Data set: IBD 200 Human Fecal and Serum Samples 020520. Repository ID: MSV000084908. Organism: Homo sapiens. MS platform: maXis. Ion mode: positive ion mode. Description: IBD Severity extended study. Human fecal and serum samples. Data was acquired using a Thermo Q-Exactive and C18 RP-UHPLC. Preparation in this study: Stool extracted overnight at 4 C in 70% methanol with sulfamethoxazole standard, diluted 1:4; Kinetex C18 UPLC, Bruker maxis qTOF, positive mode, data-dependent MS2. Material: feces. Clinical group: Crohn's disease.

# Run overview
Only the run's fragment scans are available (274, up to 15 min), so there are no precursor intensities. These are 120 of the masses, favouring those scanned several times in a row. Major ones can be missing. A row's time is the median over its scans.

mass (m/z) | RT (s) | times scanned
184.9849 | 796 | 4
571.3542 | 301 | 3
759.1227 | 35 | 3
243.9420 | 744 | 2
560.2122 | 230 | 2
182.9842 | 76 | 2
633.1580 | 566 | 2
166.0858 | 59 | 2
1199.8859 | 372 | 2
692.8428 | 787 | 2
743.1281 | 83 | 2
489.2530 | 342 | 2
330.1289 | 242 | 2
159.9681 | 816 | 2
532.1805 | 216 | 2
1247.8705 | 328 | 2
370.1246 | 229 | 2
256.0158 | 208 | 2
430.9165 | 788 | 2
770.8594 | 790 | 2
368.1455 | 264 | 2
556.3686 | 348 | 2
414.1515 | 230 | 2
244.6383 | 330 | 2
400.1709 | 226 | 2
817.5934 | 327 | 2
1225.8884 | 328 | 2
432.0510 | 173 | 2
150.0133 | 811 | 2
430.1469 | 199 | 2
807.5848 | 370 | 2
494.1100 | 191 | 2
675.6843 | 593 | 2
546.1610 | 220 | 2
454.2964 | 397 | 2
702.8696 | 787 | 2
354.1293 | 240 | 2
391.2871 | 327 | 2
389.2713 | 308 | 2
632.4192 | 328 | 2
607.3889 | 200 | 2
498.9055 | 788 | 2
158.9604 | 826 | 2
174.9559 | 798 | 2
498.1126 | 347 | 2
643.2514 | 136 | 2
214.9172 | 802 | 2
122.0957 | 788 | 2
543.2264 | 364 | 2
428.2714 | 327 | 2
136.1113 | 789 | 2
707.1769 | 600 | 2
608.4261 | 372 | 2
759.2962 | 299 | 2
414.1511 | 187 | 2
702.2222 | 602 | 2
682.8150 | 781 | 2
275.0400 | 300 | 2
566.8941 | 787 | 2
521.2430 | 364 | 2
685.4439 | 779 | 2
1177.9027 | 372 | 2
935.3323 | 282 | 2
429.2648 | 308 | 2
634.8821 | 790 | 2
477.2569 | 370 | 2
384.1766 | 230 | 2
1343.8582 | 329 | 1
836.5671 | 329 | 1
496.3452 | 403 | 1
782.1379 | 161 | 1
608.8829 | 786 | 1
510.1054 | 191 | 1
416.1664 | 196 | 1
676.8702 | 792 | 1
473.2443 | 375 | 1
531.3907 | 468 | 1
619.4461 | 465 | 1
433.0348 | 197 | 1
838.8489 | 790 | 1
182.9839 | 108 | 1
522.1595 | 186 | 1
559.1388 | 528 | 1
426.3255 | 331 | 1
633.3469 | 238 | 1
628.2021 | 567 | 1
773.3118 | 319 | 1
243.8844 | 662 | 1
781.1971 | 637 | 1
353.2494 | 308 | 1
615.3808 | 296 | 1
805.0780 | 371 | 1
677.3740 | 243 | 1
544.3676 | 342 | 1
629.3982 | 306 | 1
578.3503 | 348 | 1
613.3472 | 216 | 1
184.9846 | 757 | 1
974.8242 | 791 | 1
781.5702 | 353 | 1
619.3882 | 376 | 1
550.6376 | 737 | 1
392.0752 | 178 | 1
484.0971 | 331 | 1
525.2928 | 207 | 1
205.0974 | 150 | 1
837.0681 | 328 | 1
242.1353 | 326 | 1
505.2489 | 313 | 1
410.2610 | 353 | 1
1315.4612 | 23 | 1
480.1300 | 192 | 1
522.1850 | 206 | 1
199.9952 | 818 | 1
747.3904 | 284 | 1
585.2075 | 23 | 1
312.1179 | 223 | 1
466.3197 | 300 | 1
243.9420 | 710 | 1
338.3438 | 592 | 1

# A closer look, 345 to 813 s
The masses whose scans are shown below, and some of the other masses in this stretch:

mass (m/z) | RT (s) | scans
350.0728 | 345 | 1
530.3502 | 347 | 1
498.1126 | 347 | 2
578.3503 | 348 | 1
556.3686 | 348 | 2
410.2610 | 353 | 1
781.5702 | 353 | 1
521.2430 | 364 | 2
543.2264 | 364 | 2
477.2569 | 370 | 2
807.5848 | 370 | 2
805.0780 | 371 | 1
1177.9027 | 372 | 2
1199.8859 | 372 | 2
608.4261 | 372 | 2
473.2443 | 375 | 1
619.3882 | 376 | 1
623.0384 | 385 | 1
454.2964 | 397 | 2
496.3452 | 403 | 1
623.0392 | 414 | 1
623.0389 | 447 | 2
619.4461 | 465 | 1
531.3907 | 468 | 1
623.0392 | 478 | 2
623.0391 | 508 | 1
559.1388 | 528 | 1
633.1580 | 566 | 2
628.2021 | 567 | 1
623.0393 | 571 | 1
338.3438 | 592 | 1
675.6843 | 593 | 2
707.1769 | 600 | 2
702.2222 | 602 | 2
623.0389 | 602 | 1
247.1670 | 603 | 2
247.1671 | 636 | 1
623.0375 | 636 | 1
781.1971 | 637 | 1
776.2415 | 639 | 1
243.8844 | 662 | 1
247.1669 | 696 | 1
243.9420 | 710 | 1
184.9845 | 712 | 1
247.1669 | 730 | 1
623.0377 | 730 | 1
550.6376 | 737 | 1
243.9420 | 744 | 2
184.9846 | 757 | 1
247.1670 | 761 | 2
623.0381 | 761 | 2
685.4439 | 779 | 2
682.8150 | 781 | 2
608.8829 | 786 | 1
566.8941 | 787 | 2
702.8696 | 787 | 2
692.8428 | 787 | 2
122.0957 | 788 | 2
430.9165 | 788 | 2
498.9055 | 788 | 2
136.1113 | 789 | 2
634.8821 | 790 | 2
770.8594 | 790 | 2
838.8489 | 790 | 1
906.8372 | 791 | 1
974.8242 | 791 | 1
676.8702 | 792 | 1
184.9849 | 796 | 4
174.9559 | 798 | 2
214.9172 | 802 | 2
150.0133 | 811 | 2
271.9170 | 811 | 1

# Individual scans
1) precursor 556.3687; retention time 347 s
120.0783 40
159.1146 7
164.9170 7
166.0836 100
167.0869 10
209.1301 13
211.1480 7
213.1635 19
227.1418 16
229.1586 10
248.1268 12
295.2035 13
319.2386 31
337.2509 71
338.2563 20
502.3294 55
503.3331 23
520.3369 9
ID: C33H49NO6, [M+H]+: Phe-CA or an isomer (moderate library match). CC(CCC(=O)NC(Cc1ccccc1)C(=O)O)C1CCC2C3C(O)CC4CC(O)CCC4(C)C3CC(O)C12C.
Fragment ions:
  120.0783: C8H10N+
  159.1146: C12H15+
  166.0836: C9H12NO2+
  209.1301: C16H17+
  211.1480: C16H19+
  213.1635: C16H21+
  227.1418: C16H19O+
  229.1586: C16H21O+
  248.1268: C14H18NO3+
  295.2035: C21H27O+
  337.2509: C24H33O+
  502.3294: C33H44NO3+ loss of 3 H2O

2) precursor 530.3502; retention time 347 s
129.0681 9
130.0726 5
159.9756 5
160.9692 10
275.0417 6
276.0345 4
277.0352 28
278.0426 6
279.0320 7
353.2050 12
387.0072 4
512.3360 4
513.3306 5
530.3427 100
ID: Losses from the precursor: H2O to 512.3360. Formula candidates: C29H49NNaO6+, score 0.09. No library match.

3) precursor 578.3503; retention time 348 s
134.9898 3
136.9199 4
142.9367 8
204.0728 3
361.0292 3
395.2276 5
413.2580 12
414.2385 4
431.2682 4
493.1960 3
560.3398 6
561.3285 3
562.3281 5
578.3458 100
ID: Elutes with scan 1, and together they fit one molecule, C33H49NO6, as [M+H]+ there and [M+Na]+ here. That would make the ion C33H49NNaO6+.

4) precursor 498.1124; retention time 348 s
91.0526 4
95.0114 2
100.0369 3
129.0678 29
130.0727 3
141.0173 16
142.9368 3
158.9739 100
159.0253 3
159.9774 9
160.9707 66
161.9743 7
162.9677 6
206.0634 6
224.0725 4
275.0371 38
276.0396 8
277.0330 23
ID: Best ion formula, uncertain: C23H26Cl2NO7+. (p = 0.59).
Fragment ions:
  91.0526: C7H7+
  129.0678: C10H9+
  141.0173: C6H5O4+
  158.9739: C7H5Cl2+
  160.9707: C4HO7+
  206.0634: C7H12NO6+
  275.0371: C16H13Cl2+
  277.0330: C13H9O7+

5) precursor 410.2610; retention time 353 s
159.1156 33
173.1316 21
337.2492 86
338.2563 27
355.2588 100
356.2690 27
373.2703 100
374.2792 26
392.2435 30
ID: Losses from the precursor: H2O to 392.2435, HCl to 374.2792. No formula scored well. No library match.

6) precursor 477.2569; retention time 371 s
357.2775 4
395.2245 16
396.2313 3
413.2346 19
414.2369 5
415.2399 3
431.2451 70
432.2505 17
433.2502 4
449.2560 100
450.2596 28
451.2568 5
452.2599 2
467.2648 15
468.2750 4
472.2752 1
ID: Losses from the precursor: CO to 449.2560, CH2O2 to 431.2451, CH2O2 + H2O to 413.2346. Formula candidates: C32H33N2O2+, score 0.09. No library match.

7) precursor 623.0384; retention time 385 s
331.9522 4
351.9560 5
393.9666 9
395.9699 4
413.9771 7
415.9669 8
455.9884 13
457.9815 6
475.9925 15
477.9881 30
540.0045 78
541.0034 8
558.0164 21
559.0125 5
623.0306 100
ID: Likely inorganic or metal-containing ion. A better scan would help confirm this. (p = 0.76)

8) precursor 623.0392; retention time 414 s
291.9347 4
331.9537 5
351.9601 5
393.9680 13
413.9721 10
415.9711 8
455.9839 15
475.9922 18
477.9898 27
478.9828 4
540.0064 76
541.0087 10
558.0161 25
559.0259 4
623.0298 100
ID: Likely inorganic or metal-containing ion. A better scan would help confirm this. (p = 0.72)

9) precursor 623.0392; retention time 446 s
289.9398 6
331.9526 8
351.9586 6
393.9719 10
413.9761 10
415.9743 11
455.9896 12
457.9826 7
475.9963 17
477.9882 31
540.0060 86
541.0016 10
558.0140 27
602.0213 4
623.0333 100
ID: Likely inorganic or metal-containing ion. A better scan would help confirm this. (p = 0.70)

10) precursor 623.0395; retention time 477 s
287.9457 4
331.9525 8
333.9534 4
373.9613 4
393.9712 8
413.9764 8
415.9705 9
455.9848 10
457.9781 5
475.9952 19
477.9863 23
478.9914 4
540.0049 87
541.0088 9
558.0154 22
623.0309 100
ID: Likely inorganic or metal-containing ion. A better scan would help confirm this. (p = 0.66)

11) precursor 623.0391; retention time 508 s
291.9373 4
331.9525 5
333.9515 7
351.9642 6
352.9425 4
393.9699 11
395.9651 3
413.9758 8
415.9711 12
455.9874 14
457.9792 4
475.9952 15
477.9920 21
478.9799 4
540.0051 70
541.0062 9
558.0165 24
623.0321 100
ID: Likely inorganic or metal-containing ion. A better scan would help confirm this. (p = 0.73)

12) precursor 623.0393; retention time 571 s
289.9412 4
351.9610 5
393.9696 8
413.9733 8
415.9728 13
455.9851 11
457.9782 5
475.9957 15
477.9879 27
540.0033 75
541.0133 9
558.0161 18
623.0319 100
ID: Likely inorganic or metal-containing ion. A better scan would help confirm this. (p = 0.71)

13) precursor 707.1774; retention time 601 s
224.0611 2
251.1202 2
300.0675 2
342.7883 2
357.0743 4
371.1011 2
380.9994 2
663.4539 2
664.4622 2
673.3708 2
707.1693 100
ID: Best ion formula, uncertain: C30H36NaO18+. This ion alone may not settle the call. (p = 0.72).
Fragment ions:
  251.1202: C12H20NaO4+
  707.1693: C30H36NaO18+ precursor

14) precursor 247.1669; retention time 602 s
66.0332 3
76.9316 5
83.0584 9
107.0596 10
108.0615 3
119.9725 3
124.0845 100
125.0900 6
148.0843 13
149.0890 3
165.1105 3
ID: Best ion formula, uncertain: C12H19N6+. (p = 0.74).
Fragment ions:
  83.0584: C4H7N2+
  107.0596: C6H7N2+
  124.0845: C6H10N3+
  148.0843: C8H10N3+ loss of C4H9N3

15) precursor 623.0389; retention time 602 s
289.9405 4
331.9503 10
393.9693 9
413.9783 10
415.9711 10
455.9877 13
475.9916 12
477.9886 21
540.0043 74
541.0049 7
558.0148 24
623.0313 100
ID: Likely inorganic or metal-containing ion. A better scan would help confirm this. (p = 0.72)

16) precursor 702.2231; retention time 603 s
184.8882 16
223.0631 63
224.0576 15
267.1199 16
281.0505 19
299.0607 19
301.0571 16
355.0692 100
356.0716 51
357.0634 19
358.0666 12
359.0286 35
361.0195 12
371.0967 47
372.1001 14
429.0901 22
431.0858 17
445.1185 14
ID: Formula candidates: C30H40NO18+, score 0.09. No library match.

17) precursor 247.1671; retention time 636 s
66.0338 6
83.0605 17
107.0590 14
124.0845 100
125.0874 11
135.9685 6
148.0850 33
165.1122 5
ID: Best ion formula, uncertain: C12H19N6+. (p = 0.74).
Fragment ions:
  66.0338: C4H4N+
  83.0605: C4H7N2+
  107.0590: C6H7N2+
  124.0845: C6H10N3+
  148.0850: C8H10N3+ loss of C4H9N3
  165.1122: C8H13N4+ loss of C4H6N2

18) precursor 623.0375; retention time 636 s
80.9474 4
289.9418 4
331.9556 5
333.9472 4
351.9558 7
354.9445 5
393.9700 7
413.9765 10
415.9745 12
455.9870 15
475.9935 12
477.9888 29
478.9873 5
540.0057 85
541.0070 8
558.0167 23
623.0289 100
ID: Likely inorganic or metal-containing ion. A better scan would help confirm this. (p = 0.73)

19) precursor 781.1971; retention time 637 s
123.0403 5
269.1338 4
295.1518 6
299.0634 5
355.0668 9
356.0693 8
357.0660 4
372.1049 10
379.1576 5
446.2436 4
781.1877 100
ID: Likely siloxane background ion. A better scan would help confirm this. (p = 0.92)

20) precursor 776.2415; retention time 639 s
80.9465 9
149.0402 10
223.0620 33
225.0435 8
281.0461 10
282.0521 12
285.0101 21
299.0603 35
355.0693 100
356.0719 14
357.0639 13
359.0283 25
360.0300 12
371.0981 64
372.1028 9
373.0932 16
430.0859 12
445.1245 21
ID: Likely siloxane background ion. (p = 0.95)

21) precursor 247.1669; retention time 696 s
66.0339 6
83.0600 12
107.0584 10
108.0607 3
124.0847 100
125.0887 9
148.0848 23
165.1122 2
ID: Best ion formula, uncertain: C12H19N6+. (p = 0.74).
Fragment ions:
  66.0339: C4H4N+
  83.0600: C4H7N2+
  107.0584: C6H7N2+
  124.0847: C6H10N3+
  148.0848: C8H10N3+ loss of C4H9N3

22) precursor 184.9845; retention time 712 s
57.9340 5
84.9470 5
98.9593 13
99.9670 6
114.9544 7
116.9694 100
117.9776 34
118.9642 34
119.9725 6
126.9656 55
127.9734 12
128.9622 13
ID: Likely inorganic or metal-containing ion. (p = 0.80)

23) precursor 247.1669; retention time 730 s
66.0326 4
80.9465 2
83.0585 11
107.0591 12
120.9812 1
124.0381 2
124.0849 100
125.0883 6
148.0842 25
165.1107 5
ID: Best ion formula, uncertain: C12H19N6+. (p = 0.74).
Fragment ions:
  83.0585: C4H7N2+
  107.0591: C6H7N2+
  124.0849: C6H10N3+
  148.0842: C8H10N3+ loss of C4H9N3
  165.1107: C8H13N4+ loss of C4H6N2

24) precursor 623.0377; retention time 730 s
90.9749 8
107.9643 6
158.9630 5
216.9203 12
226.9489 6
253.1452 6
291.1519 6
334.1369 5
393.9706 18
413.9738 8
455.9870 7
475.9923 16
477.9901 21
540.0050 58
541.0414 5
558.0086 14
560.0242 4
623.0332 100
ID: Likely inorganic or metal-containing ion. A better scan would help confirm this. (p = 0.78)

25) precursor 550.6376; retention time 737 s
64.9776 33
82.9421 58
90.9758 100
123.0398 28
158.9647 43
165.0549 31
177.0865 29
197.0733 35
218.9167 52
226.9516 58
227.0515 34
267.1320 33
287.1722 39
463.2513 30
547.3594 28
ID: Best ion formula, uncertain: C38H80N+. A better scan would help confirm this.

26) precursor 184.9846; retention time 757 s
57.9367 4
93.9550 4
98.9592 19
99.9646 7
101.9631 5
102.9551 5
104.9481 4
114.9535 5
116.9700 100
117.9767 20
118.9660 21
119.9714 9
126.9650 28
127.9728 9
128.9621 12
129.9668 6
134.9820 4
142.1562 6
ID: Likely inorganic or metal-containing ion. (p = 0.80)

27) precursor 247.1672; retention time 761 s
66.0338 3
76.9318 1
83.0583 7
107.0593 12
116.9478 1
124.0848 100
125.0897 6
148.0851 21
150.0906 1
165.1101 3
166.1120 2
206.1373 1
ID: Best ion formula, uncertain: C12H19N6+. (p = 0.74).
Fragment ions:
  83.0583: C4H7N2+
  107.0593: C6H7N2+
  124.0848: C6H10N3+
  148.0851: C8H10N3+ loss of C4H9N3

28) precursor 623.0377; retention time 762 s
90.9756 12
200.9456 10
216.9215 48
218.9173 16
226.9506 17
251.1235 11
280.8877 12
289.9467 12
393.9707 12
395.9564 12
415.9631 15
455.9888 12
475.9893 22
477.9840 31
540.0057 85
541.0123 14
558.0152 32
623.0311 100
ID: Likely inorganic or metal-containing ion. A better scan would help confirm this. (p = 0.78)

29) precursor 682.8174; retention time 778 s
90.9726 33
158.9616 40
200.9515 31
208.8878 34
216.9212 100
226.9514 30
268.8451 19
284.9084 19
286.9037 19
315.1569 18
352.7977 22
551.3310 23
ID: Likely inorganic or metal-containing ion. A better scan would help confirm this. (p = 0.72)

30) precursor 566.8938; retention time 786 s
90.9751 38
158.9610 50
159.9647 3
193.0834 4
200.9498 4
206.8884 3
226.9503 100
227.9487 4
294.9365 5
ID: Likely inorganic or metal-containing ion. (p = 0.80)

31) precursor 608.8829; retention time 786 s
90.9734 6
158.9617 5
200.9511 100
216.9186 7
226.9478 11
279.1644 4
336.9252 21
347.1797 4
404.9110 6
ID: Likely inorganic or metal-containing ion. (p = 0.80)

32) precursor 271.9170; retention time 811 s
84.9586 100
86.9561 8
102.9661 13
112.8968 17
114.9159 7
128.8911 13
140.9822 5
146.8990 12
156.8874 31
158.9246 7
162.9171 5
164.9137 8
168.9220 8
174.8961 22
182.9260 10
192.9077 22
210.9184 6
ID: Likely inorganic or metal-containing ion. (p = 0.80)

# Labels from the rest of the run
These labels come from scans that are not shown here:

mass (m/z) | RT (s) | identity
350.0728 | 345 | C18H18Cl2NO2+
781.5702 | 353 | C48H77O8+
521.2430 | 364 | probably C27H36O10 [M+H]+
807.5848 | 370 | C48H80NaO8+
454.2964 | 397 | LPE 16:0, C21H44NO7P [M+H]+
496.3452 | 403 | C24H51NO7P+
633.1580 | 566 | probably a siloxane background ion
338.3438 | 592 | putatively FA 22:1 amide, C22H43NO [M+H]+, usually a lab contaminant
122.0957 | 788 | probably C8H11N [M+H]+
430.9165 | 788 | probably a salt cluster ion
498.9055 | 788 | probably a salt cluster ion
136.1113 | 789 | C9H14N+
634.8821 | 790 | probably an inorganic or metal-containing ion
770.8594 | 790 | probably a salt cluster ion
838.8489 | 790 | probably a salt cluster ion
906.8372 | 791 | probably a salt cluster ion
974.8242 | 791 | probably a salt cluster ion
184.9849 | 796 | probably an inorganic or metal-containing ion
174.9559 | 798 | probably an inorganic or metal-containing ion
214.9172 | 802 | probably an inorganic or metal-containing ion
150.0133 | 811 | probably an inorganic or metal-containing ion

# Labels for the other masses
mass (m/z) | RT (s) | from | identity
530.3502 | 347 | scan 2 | unlabelled
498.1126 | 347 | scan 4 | tentatively C23H26Cl2NO7+
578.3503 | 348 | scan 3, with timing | probably [M+Na]+ of the molecule that gives 556.3686 (tentatively Phe-CA or an isomer)
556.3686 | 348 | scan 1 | tentatively Phe-CA or an isomer, C33H49NO6 [M+H]+
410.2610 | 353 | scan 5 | unlabelled
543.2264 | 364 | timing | probably [M+Na]+ of the molecule that gives 521.2430 (C27H36O10)
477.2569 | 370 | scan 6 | unlabelled
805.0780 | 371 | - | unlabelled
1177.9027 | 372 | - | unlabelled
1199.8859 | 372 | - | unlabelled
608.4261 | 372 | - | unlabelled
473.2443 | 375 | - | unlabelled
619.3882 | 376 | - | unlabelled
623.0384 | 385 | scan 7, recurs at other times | probably an inorganic or metal-containing ion (perhaps background, or a peak's tail)
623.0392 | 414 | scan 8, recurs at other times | probably an inorganic or metal-containing ion (perhaps background, or a peak's tail)
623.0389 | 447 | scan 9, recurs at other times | probably an inorganic or metal-containing ion (perhaps background, or a peak's tail)
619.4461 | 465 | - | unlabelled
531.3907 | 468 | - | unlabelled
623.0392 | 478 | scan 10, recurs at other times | probably an inorganic or metal-containing ion (perhaps background, or a peak's tail)
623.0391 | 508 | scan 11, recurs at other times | probably an inorganic or metal-containing ion (perhaps background, or a peak's tail)
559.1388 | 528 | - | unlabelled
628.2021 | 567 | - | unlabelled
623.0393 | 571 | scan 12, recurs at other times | probably an inorganic or metal-containing ion (perhaps background, or a peak's tail)
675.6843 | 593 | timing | probably [2M+H]+ of the molecule that gives 338.3438 (putatively FA 22:1 amide), usually a lab contaminant
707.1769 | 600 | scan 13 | tentatively C30H36NaO18+
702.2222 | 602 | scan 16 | unlabelled
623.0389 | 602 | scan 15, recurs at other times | probably an inorganic or metal-containing ion (perhaps background, or a peak's tail)
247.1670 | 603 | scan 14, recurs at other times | tentatively C12H19N6+ (perhaps background, or a peak's tail)
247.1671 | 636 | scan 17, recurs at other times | tentatively C12H19N6+ (perhaps background, or a peak's tail)
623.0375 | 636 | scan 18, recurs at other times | probably an inorganic or metal-containing ion (perhaps background, or a peak's tail)
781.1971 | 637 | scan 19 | probably a siloxane background ion
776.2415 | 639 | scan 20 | probably a siloxane background ion
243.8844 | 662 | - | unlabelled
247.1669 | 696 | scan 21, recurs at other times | tentatively C12H19N6+ (perhaps background, or a peak's tail)
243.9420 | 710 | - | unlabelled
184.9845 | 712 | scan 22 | probably an inorganic or metal-containing ion
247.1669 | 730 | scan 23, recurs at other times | tentatively C12H19N6+ (perhaps background, or a peak's tail)
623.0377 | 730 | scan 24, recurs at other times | probably an inorganic or metal-containing ion (perhaps background, or a peak's tail)
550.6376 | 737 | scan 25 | tentatively C38H80N+
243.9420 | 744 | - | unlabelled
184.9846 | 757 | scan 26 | probably an inorganic or metal-containing ion
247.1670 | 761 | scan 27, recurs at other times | tentatively C12H19N6+ (perhaps background, or a peak's tail)
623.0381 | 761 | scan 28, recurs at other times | probably an inorganic or metal-containing ion (perhaps background, or a peak's tail)
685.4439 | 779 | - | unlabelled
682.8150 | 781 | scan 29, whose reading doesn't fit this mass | unlabelled
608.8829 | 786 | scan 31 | probably an inorganic or metal-containing ion
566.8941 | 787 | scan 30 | probably an inorganic or metal-containing ion
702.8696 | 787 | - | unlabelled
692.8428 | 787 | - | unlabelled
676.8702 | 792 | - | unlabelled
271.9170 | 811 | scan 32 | probably an inorganic or metal-containing ion

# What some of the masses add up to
- At 348 s, 2 masses probably come from one molecule, tentatively Phe-CA or an isomer (C33H49NO6): 556.3686 [M+H]+ and 578.3503 [M+Na]+.
- At 364 s, 2 masses probably come from one molecule, C27H36O10: 521.2430 [M+H]+ and 543.2264 [M+Na]+.
- At 592 s, 2 masses probably come from one molecule, putatively FA 22:1 amide (C22H43NO), usually a lab contaminant: 338.3438 [M+H]+ and 675.6843 [2M+H]+.